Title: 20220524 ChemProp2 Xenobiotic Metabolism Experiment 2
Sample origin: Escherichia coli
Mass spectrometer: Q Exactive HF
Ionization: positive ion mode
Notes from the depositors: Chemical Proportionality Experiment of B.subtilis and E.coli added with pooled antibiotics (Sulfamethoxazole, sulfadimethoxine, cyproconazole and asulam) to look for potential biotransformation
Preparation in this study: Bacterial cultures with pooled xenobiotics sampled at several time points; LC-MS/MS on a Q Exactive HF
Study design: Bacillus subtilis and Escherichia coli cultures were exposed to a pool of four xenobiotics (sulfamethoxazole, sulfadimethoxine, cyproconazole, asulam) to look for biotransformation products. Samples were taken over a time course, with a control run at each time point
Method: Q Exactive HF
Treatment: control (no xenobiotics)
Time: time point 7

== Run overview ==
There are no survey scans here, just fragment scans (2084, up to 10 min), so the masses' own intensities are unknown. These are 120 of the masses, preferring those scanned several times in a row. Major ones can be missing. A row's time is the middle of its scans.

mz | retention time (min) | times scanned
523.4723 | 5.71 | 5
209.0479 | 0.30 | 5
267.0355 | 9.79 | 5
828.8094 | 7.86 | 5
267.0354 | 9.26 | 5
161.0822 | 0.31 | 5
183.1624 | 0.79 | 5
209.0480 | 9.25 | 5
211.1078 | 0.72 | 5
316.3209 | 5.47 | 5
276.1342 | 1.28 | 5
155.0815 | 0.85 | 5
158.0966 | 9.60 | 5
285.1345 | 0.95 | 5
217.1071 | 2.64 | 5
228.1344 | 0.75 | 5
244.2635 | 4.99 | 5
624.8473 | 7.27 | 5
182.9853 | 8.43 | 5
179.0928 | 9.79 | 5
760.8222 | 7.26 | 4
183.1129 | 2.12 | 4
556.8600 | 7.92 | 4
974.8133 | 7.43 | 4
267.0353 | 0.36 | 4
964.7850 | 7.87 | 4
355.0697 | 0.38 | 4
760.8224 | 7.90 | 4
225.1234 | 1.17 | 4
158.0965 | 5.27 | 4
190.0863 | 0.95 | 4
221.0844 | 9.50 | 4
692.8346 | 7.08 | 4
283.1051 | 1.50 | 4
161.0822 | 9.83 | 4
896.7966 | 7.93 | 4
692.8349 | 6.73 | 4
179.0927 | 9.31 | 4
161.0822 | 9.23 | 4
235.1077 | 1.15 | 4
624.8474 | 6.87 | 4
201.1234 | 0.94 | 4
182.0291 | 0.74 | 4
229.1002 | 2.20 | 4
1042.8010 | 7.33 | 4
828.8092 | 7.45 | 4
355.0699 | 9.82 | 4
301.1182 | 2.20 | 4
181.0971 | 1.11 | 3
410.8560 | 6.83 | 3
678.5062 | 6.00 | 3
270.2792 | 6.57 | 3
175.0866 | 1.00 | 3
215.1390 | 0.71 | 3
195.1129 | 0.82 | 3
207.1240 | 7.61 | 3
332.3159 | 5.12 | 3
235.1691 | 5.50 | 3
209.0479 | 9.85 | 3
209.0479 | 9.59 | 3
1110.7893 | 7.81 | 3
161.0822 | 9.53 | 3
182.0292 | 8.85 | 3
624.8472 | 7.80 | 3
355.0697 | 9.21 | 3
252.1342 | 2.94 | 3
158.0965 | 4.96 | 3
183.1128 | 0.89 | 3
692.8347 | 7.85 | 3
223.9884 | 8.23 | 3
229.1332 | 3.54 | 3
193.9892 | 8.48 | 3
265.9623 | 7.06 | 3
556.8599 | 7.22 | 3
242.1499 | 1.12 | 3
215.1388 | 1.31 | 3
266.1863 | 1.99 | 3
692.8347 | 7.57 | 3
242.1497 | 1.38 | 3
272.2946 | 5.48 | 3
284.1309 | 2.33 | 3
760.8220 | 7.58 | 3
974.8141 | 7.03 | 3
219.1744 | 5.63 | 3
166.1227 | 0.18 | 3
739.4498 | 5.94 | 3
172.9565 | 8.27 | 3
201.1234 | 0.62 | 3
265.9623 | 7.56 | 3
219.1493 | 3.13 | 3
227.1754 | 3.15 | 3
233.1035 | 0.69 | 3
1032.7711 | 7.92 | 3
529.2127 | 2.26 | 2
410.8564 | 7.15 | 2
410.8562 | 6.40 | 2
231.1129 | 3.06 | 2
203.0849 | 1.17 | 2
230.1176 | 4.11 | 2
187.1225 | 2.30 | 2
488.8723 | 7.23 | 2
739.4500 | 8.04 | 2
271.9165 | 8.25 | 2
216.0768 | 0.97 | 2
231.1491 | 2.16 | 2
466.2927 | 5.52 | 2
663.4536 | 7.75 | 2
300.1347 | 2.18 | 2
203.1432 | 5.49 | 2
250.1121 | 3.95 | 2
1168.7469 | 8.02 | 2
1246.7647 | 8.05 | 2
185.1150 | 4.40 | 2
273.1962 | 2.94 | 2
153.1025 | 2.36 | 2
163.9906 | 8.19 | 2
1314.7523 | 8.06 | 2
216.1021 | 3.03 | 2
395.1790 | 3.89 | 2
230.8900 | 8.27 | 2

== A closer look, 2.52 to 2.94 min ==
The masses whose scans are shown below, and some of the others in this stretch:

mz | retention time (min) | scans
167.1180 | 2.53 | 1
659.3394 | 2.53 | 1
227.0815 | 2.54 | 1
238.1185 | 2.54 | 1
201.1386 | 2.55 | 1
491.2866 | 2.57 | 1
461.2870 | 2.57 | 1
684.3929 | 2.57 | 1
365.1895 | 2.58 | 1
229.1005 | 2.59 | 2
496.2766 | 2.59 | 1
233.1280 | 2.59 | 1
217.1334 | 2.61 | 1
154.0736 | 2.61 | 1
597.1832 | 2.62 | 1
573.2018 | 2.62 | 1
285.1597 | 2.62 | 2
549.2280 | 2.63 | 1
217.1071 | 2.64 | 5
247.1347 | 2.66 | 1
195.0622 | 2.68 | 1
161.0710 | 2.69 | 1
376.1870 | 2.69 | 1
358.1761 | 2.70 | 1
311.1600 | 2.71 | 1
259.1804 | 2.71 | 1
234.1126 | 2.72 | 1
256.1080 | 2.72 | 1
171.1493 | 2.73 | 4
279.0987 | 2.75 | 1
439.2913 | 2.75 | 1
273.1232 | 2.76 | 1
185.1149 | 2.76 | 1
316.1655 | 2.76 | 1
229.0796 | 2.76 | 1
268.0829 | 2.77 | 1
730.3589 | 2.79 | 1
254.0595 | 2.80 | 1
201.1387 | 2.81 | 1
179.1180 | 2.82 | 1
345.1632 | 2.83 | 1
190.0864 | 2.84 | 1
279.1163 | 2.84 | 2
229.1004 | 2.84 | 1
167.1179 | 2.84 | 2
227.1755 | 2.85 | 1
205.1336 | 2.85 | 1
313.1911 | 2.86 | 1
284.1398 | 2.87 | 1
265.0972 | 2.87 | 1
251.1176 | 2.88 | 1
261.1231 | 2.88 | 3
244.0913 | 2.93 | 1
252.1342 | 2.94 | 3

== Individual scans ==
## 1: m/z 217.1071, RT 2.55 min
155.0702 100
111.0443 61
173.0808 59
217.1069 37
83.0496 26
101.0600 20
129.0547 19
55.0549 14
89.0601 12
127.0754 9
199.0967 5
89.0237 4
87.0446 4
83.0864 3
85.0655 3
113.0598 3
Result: Ion formula C10H17O5+; adduct and structure open.
Assigned peaks: m/z 217.1069 precursor | m/z 199.0967 C10H15O4+ loss of H2O | m/z 173.0808 C8H13O4+ loss of C2H4O | m/z 155.0702 C8H11O3+ loss of C2H6O2 | m/z 129.0547 C6H9O3+ loss of C4H8O2 | m/z 127.0754 C7H11O2+ loss of C3H6O3 | m/z 111.0443 C6H7O2+ | m/z 101.0600 C5H9O2+ | m/z 89.0601 C4H9O2+ | m/z 83.0496 C5H7O+ | m/z 55.0549 C4H7+

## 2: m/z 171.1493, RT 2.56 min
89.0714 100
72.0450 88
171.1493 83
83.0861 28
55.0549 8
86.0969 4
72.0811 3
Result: Likely formula C9H18N2O ([M+H]+, ion C9H19N2O+).
Assigned peaks: m/z 171.1493 precursor | m/z 89.0714 C3H9N2O+ loss of C6H10 | m/z 83.0861 C6H11+ loss of C3H8N2O | m/z 72.0450 C3H6NO+ loss of C6H13N | m/z 55.0549 C4H7+
Possible structures for C9H18N2O [M+H]+ (probability): 38% 3-Cyclohexyl-1,1-dimethylurea, CN(C)C(=O)NC1CCCCC1 | 62% none of these

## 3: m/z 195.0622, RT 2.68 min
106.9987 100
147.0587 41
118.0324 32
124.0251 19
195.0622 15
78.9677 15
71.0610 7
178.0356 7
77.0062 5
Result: Ion formula C6H15N2OS2+; adduct and structure open.
Assigned peaks: m/z 195.0622 precursor | m/z 178.0356 C6H12NOS2+ loss of NH3 | m/z 147.0587 C5H11N2OS+ loss of CH4S | m/z 124.0251 C3H10NS2+ loss of C3H5NO | m/z 118.0324 C4H8NOS+ loss of C2H7NS | m/z 106.9987 C3H7S2+ loss of C3H8N2O | m/z 78.9677 CH3S2+ | m/z 77.0062 C2H5OS+ | m/z 71.0610 C3H7N2+

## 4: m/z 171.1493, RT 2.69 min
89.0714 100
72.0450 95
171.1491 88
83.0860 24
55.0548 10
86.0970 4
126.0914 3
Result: Likely formula C9H18N2O ([M+H]+, ion C9H19N2O+).
Assigned peaks: m/z 171.1491 precursor | m/z 89.0714 C3H9N2O+ loss of C6H10 | m/z 83.0860 C6H11+ loss of C3H8N2O | m/z 72.0450 C3H6NO+ loss of C6H13N | m/z 55.0548 C4H7+
Possible structures for C9H18N2O [M+H]+ (probability): 28% 3-Cyclohexyl-1,1-dimethylurea, CN(C)C(=O)NC1CCCCC1 | 72% none of these

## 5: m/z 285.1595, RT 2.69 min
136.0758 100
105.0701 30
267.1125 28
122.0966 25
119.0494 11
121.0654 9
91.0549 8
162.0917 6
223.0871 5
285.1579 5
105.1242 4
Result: Likely formula C17H20N2O2 ([M+H]+, ion C17H21N2O2+). Likely class: Carboxylic acids and derivatives.
Assigned peaks: m/z 285.1579 precursor | m/z 223.0871 C14H11N2O+ | m/z 162.0917 C10H12NO+ | m/z 136.0758 C8H10NO+ | m/z 122.0966 C8H12N+ | m/z 121.0654 C8H9O+ | m/z 119.0494 C8H7O+ | m/z 105.0701 C8H9+ | m/z 91.0549 C7H7+
Possible structures for C17H20N2O2 [M+H]+ (probability): 22% 2-amino-3-(4-hydroxyphenyl)-N-(2-phenylethyl)propanamide, NC(Cc1ccc(O)cc1)C(=O)NCCc1ccccc1 (in silico) | 78% none of these

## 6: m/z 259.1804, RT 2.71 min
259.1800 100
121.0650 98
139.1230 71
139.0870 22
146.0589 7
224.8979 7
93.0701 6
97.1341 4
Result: Ion formula C16H23N2O+; adduct and structure open.
Assigned peaks: m/z 259.1800 precursor | m/z 139.1230 C8H15N2+ | m/z 139.0870 C7H11N2O+ | m/z 121.0650 C8H9O+ | m/z 93.0701 C7H9+

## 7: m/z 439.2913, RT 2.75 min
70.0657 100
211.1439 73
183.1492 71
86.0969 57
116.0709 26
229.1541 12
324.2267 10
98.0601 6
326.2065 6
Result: Likely formula C22H38N4O5 ([M+H]+, ion C22H39N4O5+). Likely class: Polypeptides.
Assigned peaks: m/z 229.1541 C11H21N2O3+ | m/z 211.1439 C11H19N2O2+ | m/z 183.1492 C10H19N2O+ | m/z 116.0709 C5H10NO2+ | m/z 98.0601 C5H8NO+ | m/z 86.0969 C5H12N+ | m/z 70.0657 C4H8N+
Possible structures for C22H38N4O5 [M+H]+ (probability): 4% CC(C)CC(N)C(=O)N1CCCC1C(=O)N1CCCC1C(=O)NC(CC(C)C)C(=O)O | 4% CCC(C)C(NC(=O)C1CCCN1C(=O)C1CCCN1C(=O)C(N)CC(C)C)C(=O)O (in silico) | 3% CCC(C)C(N)C(=O)N1CCCC1C(=O)N1CCCC1C(=O)NC(C(=O)O)C(C)CC (in silico) | 3% CCC(C)C(N)C(=O)N1CCCC1C(=O)N1CCCC1C(=O)NC(CC(C)C)C(=O)O (in silico) | 86% none of these

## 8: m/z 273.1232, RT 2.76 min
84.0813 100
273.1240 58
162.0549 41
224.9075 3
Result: Likely formula C15H16N2O3 ([M+H]+, ion C15H17N2O3+).
Assigned peaks: m/z 273.1240 precursor | m/z 162.0549 C9H8NO2+ | m/z 84.0813 C5H10N+

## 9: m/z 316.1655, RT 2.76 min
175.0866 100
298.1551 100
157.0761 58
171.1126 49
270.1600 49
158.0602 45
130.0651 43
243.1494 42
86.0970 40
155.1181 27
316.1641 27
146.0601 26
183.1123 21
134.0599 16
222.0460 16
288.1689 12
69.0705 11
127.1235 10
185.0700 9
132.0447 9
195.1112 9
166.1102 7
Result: [M+H]+ of C17H21N3O3; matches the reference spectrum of CC(C)CC1NC(=O)C2CC3(O)c4ccccc4NC3N2C1=O. Regioisomers cannot be ruled out by MS2. (Organoheterocyclic compounds > Indoles and derivatives).
Assigned peaks: m/z 316.1641 precursor | m/z 298.1551 C17H20N3O2+ loss of H2O | m/z 270.1600 C16H20N3O+ loss of CH2O2 | m/z 243.1494 C15H19N2O+ loss of C2H3NO2 | m/z 183.1123 C9H15N2O2+ | m/z 175.0866 C10H11N2O+ | m/z 171.1126 C8H15N2O2+ | m/z 158.0602 C10H8NO+ | m/z 157.0761 C10H9N2+ | m/z 155.1181 C8H15N2O+ | m/z 146.0601 C9H8NO+ | m/z 134.0599 C8H8NO+ | m/z 132.0447 C8H6NO+ | m/z 130.0651 C9H8N+ | m/z 127.1235 C7H15N2+ | m/z 86.0970 C5H12N+

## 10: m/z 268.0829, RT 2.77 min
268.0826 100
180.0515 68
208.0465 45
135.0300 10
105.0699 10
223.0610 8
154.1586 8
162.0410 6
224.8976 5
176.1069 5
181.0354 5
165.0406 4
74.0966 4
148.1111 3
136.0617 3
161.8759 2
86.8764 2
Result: Likely formula C13H9N5O2 ([M+H]+, ion C13H10N5O2+). Likely class: Organooxygen compounds.
Assigned peaks: m/z 268.0826 precursor | m/z 223.0610 C12H7N4O+ loss of CH3NO | m/z 180.0515 C6H6N5O2+ loss of C7H4 | m/z 165.0406 C6H5N4O2+ | m/z 162.0410 C6H4N5O+ | m/z 136.0617 C5H6N5+ | m/z 135.0300 C5H3N4O+
Possible structures for C13H9N5O2 [M+H]+ (probability): 14% Nc1nc(=O)c2nc(C(=O)c3ccccc3)cnc2[nH]1 (in silico) | 8% Nc1nc2nc(C(=O)c3ccccc3)cnc2c(=O)[nH]1 (in silico) | 78% none of these

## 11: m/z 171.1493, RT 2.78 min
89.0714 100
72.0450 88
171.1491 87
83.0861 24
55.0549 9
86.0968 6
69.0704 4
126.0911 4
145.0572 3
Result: Likely formula C9H18N2O ([M+H]+, ion C9H19N2O+).
Assigned peaks: m/z 171.1491 precursor | m/z 89.0714 C3H9N2O+ loss of C6H10 | m/z 86.0968 C5H12N+ loss of C4H7NO | m/z 83.0861 C6H11+ loss of C3H8N2O | m/z 72.0450 C3H6NO+ loss of C6H13N | m/z 69.0704 C5H9+ | m/z 55.0549 C4H7+
Possible structures for C9H18N2O [M+H]+ (probability): 38% 3-Cyclohexyl-1,1-dimethylurea, CN(C)C(=O)NC1CCCCC1 | 62% none of these

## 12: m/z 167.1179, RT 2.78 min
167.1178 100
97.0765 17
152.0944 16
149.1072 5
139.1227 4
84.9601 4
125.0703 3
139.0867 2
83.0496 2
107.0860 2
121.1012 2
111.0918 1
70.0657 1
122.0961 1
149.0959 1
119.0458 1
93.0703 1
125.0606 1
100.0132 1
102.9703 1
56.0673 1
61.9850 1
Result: Likely formula C9H14N2O ([M+H]+, ion C9H15N2O+).
Assigned peaks: m/z 167.1178 precursor | m/z 152.0944 C8H12N2O+• | m/z 149.1072 C9H13N2+ loss of H2O | m/z 139.1227 C8H15N2+ loss of CO | m/z 139.0867 C7H11N2O+ loss of C2H4 | m/z 125.0703 C6H9N2O+ loss of C3H6 | m/z 122.0961 C8H12N+ loss of CH3NO | m/z 111.0918 C6H11N2+ loss of C3H4O | m/z 107.0860 C8H11+ loss of CH4N2O | m/z 97.0765 C5H9N2+ loss of C4H6O | m/z 93.0703 C7H9+ loss of C2H6N2O | m/z 83.0496 C5H7O+ loss of C4H8N2 | m/z 70.0657 C4H8N+ loss of C5H7NO
Possible structures for C9H14N2O [M+H]+ (probability): 31% 6-ethyl-3-propan-2-yl-1H-pyrazin-2-one, CCc1cnc(C(C)C)c(=O)[nH]1 | 7% 5,6-dimethyl-3-propan-2-yl-1H-pyrazin-2-one, Cc1nc(C(C)C)c(=O)[nH]c1C | 62% none of these

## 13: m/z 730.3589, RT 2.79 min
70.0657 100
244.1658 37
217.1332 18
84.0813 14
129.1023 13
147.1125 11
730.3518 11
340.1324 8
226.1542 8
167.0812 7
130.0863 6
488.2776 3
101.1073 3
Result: Likely formula C35H51N7O8S ([M+H]+, ion C35H52N7O8S+). Likely class: Polypeptides.
Assigned peaks: m/z 730.3518 precursor | m/z 340.1324 C15H22N3O4S+ | m/z 244.1658 C11H22N3O3+ | m/z 217.1332 C13H17N2O+ | m/z 167.0812 C8H11N2O2+ | m/z 147.1125 C6H15N2O2+ | m/z 130.0863 C6H12NO2+ | m/z 129.1023 C6H13N2O+ | m/z 84.0813 C5H10N+ | m/z 70.0657 C4H8N+
Possible structures for C35H51N7O8S [M+H]+ (probability): 23% CSCCC(NC(=O)C1CCC(=O)N1)C(=O)N1CCCC1C(=O)NC(Cc1ccccc1)C(=O)N1CCCC1C(=O)NC(CCCCN)C(=O)O (in silico) | 77% none of these

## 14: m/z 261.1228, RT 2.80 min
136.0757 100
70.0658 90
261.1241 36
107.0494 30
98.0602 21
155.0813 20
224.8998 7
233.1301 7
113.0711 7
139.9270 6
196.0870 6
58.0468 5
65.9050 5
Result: Putatively cyclo(tyrosyl-prolyl) (C14H16N2O3, [M+H]+): O=C1C(Cc2ccc(O)cc2)N=C(O)C2CCCN12. Compound class: Organic acids and derivatives > Carboxylic acids and derivatives.
Assigned peaks: m/z 261.1241 precursor | m/z 155.0813 C7H11N2O2+ | m/z 136.0757 C8H10NO+ tyrosine immonium | m/z 113.0711 C5H9N2O+ | m/z 107.0494 C7H7O+ hydroxybenzyl | m/z 98.0602 C5H8NO+ | m/z 70.0658 C4H8N+ pyrrolinium (proline/pyrrolidine immonium)

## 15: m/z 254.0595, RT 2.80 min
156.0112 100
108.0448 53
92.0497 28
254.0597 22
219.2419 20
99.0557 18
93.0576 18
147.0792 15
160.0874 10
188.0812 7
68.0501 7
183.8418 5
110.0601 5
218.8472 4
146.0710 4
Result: Likely formula C10H11N3O3S ([M+H]+, ion C10H12N3O3S+). Likely class: Benzene and substituted derivatives.
Assigned peaks: m/z 254.0597 precursor | m/z 188.0812 C10H10N3O+ loss of H2O2S | m/z 160.0874 C9H10N3+ loss of CH2O3S | m/z 156.0112 C6H6NO2S+ loss of C4H6N2O | m/z 147.0792 C8H9N3+• | m/z 146.0710 C8H8N3+ | m/z 110.0601 C6H8NO+ | m/z 108.0448 C6H6NO+ | m/z 99.0557 C4H7N2O+ | m/z 93.0576 C6H7N+• | m/z 92.0497 C6H6N+ | m/z 68.0501 C4H6N+

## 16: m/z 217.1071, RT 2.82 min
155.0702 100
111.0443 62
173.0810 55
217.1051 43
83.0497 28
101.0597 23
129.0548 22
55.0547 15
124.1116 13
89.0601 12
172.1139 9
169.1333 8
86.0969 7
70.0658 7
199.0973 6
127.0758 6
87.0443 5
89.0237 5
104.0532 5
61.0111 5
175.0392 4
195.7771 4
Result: Ion formula C10H17O5+; adduct and structure open.
Assigned peaks: m/z 217.1051 precursor | m/z 199.0973 C10H15O4+ loss of H2O | m/z 173.0810 C8H13O4+ loss of C2H4O | m/z 155.0702 C8H11O3+ loss of C2H6O2 | m/z 129.0548 C6H9O3+ loss of C4H8O2 | m/z 127.0758 C7H11O2+ loss of C3H6O3 | m/z 111.0443 C6H7O2+ | m/z 101.0597 C5H9O2+ | m/z 89.0601 C4H9O2+ | m/z 89.0237 C3H5O3+ | m/z 87.0443 C4H7O2+ | m/z 83.0497 C5H7O+ | m/z 55.0547 C4H7+

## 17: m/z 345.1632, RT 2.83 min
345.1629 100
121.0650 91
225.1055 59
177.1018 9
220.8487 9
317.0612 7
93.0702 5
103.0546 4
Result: Ion formula C19H25N2O2S+; adduct and structure open.
Assigned peaks: m/z 345.1629 precursor | m/z 225.1055 C11H17N2OS+ | m/z 177.1018 C10H13N2O+ | m/z 121.0650 C8H9O+ | m/z 103.0546 C8H7+ | m/z 93.0702 C7H9+

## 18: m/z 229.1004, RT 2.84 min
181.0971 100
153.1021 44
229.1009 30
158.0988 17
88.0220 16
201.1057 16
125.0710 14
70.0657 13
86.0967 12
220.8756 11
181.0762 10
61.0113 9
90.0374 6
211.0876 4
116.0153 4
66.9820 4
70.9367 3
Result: Ion formula C10H17N2O2S+; adduct and structure open. Likely class: Carboxylic acids and derivatives.
Assigned peaks: m/z 229.1009 precursor | m/z 201.1057 C9H17N2OS+ loss of CO | m/z 181.0971 C9H13N2O2+ loss of CH4S | m/z 153.1021 C8H13N2O+ loss of C2H4OS | m/z 125.0710 C6H9N2O+ | m/z 90.0374 C3H8NS+ | m/z 88.0220 C3H6NS+ | m/z 86.0967 C5H12N+ | m/z 70.0657 C4H8N+ | m/z 61.0113 C2H5S+

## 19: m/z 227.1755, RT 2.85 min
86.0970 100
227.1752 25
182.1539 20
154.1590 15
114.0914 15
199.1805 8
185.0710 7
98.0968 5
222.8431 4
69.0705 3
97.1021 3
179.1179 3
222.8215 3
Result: Likely formula C12H22N2O2 ([M+H]+, ion C12H23N2O2+). Likely class: Carboxylic acids and derivatives.
Assigned peaks: m/z 227.1752 precursor | m/z 199.1805 C11H23N2O+ loss of CO | m/z 182.1539 C11H20NO+ loss of CH3NO | m/z 154.1590 C10H20N+ loss of C2H3NO2 | m/z 114.0914 C6H12NO+ | m/z 98.0968 C6H12N+ | m/z 86.0970 C5H12N+
Possible structures for C12H22N2O2 [M+H]+ (probability): 51% Cyclo(L-leucyl-leucyl), CC(C)CC1NC(=O)C(CC(C)C)NC1=O | 4% Cyclo-(Leu-Ile), CCC(C)C1N=C(O)C(CC(C)C)N=C1O | 45% none of these

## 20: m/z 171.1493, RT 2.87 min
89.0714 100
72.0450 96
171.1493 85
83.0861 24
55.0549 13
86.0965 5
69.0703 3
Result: Likely formula C9H18N2O ([M+H]+, ion C9H19N2O+).
Assigned peaks: m/z 171.1493 precursor | m/z 89.0714 C3H9N2O+ loss of C6H10 | m/z 86.0965 C5H12N+ loss of C4H7NO | m/z 83.0861 C6H11+ loss of C3H8N2O | m/z 72.0450 C3H6NO+ loss of C6H13N | m/z 55.0549 C4H7+
Possible structures for C9H18N2O [M+H]+ (probability): 28% 3-Cyclohexyl-1,1-dimethylurea, CN(C)C(=O)NC1CCCCC1 | 72% none of these

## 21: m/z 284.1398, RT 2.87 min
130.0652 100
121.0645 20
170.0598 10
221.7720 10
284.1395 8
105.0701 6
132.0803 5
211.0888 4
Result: Likely formula C16H17N3O2 ([M+H]+, ion C16H18N3O2+).
Assigned peaks: m/z 284.1395 precursor | m/z 170.0598 C11H8NO+ | m/z 132.0803 C9H10N+ | m/z 130.0652 C9H8N+ | m/z 121.0645 C8H9O+ | m/z 105.0701 C8H9+
Possible structures for C16H17N3O2 [M+H]+ (probability): 33% cyclo(L-Trp-L-Pro), O=C1NC(Cc2c[nH]c3ccccc23)C(=O)N2CCCC12 | 67% none of these

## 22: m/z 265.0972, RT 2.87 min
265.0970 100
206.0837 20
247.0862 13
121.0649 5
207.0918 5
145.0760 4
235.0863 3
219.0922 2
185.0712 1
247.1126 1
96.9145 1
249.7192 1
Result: Tentative composition C16H13N2O2+.
Assigned peaks: m/z 265.0970 precursor | m/z 247.0862 C16H11N2O+ loss of H2O | m/z 235.0863 C15H11N2O+ loss of CH2O | m/z 219.0922 C15H11N2+ loss of CH2O2 | m/z 207.0918 C14H11N2+ loss of C2H2O2 | m/z 206.0837 C14H10N2+• | m/z 185.0712 C11H9N2O+ loss of C5H4O | m/z 145.0760 C9H9N2+ | m/z 121.0649 C8H9O+
Possible structures for C16H12N2O2 [M+H]+ (probability): 46% Perlolyrine, OCc1ccc(-c2nccc3c2[nH]c2ccccc23)o1 | 6% [2-(9H-pyrido[3,4-b]indol-1-yl)furan-3-yl]methanol, OCc1ccoc1-c1nccc2c1[nH]c1ccccc12 | 48% none of these

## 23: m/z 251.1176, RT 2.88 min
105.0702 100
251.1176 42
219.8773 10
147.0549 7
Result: Likely formula C16H14N2O ([M+H]+, ion C16H15N2O+).
Assigned peaks: m/z 251.1176 precursor | m/z 147.0549 C8H7N2O+ | m/z 105.0702 C8H9+
Possible structures for C16H14N2O [M+H]+ (probability): 20% 3-[(2-methylphenyl)methyl]quinazolin-4-one, Cc1ccccc1Cn1cnc2ccccc2c1=O | 80% none of these

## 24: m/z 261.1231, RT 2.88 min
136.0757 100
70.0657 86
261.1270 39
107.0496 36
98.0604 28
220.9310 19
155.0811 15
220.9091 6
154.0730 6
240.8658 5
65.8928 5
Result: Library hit: cyclo(tyrosyl-prolyl); C14H16N2O3; [M+H]+; O=C1C(Cc2ccc(O)cc2)N=C(O)C2CCCN12. Compound class: Carboxylic acids and derivatives.
Assigned peaks: m/z 155.0811 C7H11N2O2+ | m/z 136.0757 C8H10NO+ tyrosine immonium | m/z 107.0496 C7H7O+ hydroxybenzyl | m/z 98.0604 C5H8NO+ | m/z 70.0657 C4H8N+ pyrrolinium (proline/pyrrolidine immonium)

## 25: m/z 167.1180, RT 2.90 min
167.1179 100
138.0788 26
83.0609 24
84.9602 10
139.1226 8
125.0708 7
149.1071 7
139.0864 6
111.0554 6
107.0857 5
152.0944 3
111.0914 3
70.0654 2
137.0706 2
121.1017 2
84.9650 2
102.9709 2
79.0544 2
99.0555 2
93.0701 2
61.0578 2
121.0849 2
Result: Likely formula C9H14N2O ([M+H]+, ion C9H15N2O+).
Assigned peaks: m/z 167.1179 precursor | m/z 152.0944 C8H12N2O+• | m/z 149.1071 C9H13N2+ loss of H2O | m/z 139.1226 C8H15N2+ loss of CO | m/z 139.0864 C7H11N2O+ loss of C2H4 | m/z 138.0788 C7H10N2O+• | m/z 137.0706 C7H9N2O+ loss of C2H6 | m/z 125.0708 C6H9N2O+ loss of C3H6 | m/z 111.0914 C6H11N2+ loss of C3H4O | m/z 111.0554 C5H7N2O+ loss of C4H8 | m/z 107.0857 C8H11+ loss of CH4N2O | m/z 99.0555 C4H7N2O+ loss of C5H8 | m/z 93.0701 C7H9+ loss of C2H6N2O | m/z 83.0609 C4H7N2+ loss of C5H8O | m/z 79.0544 C6H7+ loss of C3H8N2O | m/z 70.0654 C4H8N+ loss of C5H7NO
Possible structures for C9H14N2O [M+H]+ (probability): 25% CCC(C)c1nccnc1OC | 3% CCC(C)c1cnc(C)c(O)n1 (in silico) | 3% CCC(C)c1ncc(C)[nH]c1=O (in silico) | 69% none of these

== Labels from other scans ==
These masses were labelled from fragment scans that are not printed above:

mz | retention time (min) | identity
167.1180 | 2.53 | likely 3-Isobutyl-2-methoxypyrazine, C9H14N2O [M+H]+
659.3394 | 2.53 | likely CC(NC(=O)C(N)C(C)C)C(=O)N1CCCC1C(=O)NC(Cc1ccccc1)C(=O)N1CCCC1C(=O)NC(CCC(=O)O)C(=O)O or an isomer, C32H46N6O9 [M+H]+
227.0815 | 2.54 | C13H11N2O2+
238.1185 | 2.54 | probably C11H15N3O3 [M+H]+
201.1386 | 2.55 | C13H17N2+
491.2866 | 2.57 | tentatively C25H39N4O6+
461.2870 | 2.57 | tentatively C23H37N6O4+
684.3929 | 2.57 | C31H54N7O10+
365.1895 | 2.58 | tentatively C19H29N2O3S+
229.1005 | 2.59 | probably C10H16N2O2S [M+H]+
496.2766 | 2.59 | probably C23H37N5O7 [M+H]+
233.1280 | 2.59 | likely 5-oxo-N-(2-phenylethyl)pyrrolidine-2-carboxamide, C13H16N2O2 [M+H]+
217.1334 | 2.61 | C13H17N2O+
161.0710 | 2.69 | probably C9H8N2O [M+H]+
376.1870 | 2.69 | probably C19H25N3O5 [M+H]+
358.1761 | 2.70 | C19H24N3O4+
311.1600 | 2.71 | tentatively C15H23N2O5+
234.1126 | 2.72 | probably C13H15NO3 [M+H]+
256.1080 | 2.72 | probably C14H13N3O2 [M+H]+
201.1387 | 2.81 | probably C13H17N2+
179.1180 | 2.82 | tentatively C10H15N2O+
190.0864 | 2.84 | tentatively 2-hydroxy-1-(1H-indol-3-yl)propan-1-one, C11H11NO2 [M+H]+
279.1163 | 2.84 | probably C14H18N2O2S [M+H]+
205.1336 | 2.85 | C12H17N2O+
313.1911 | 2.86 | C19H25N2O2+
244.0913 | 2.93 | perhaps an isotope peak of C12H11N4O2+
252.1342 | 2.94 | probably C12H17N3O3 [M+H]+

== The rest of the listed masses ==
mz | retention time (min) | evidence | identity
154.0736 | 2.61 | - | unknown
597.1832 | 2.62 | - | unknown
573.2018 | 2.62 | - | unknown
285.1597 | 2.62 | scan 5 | probably C17H20N2O2 [M+H]+
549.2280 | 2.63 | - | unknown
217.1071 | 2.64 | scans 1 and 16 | C10H17O5+
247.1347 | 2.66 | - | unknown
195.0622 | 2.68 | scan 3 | C6H15N2OS2+
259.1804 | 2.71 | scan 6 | C16H23N2O+
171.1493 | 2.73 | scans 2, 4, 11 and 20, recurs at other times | probably C9H18N2O [M+H]+ (perhaps background, or a peak's tail)
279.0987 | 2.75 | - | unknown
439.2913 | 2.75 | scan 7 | probably C22H38N4O5 [M+H]+
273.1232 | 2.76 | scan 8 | probably C15H16N2O3 [M+H]+
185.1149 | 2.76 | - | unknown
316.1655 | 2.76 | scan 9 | putatively CC(C)CC1NC(=O)C2CC3(O)c4ccccc4NC3N2C1=O or an isomer, C17H21N3O3 [M+H]+
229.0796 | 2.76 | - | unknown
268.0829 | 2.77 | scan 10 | probably C13H9N5O2 [M+H]+
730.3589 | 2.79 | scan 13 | probably C35H51N7O8S [M+H]+
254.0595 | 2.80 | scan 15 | probably C10H11N3O3S [M+H]+
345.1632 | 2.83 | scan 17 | C19H25N2O2S+
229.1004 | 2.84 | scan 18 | C10H17N2O2S+
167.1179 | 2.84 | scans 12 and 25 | probably C9H14N2O [M+H]+
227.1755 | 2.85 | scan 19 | probably C12H22N2O2 [M+H]+
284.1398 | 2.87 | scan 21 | probably C16H17N3O2 [M+H]+
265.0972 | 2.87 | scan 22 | tentatively C16H13N2O2+
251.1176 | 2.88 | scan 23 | probably C16H14N2O [M+H]+
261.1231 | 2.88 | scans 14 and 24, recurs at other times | putatively cyclo(tyrosyl-prolyl), C14H16N2O3 [M+H]+ (perhaps background, or a peak's tail)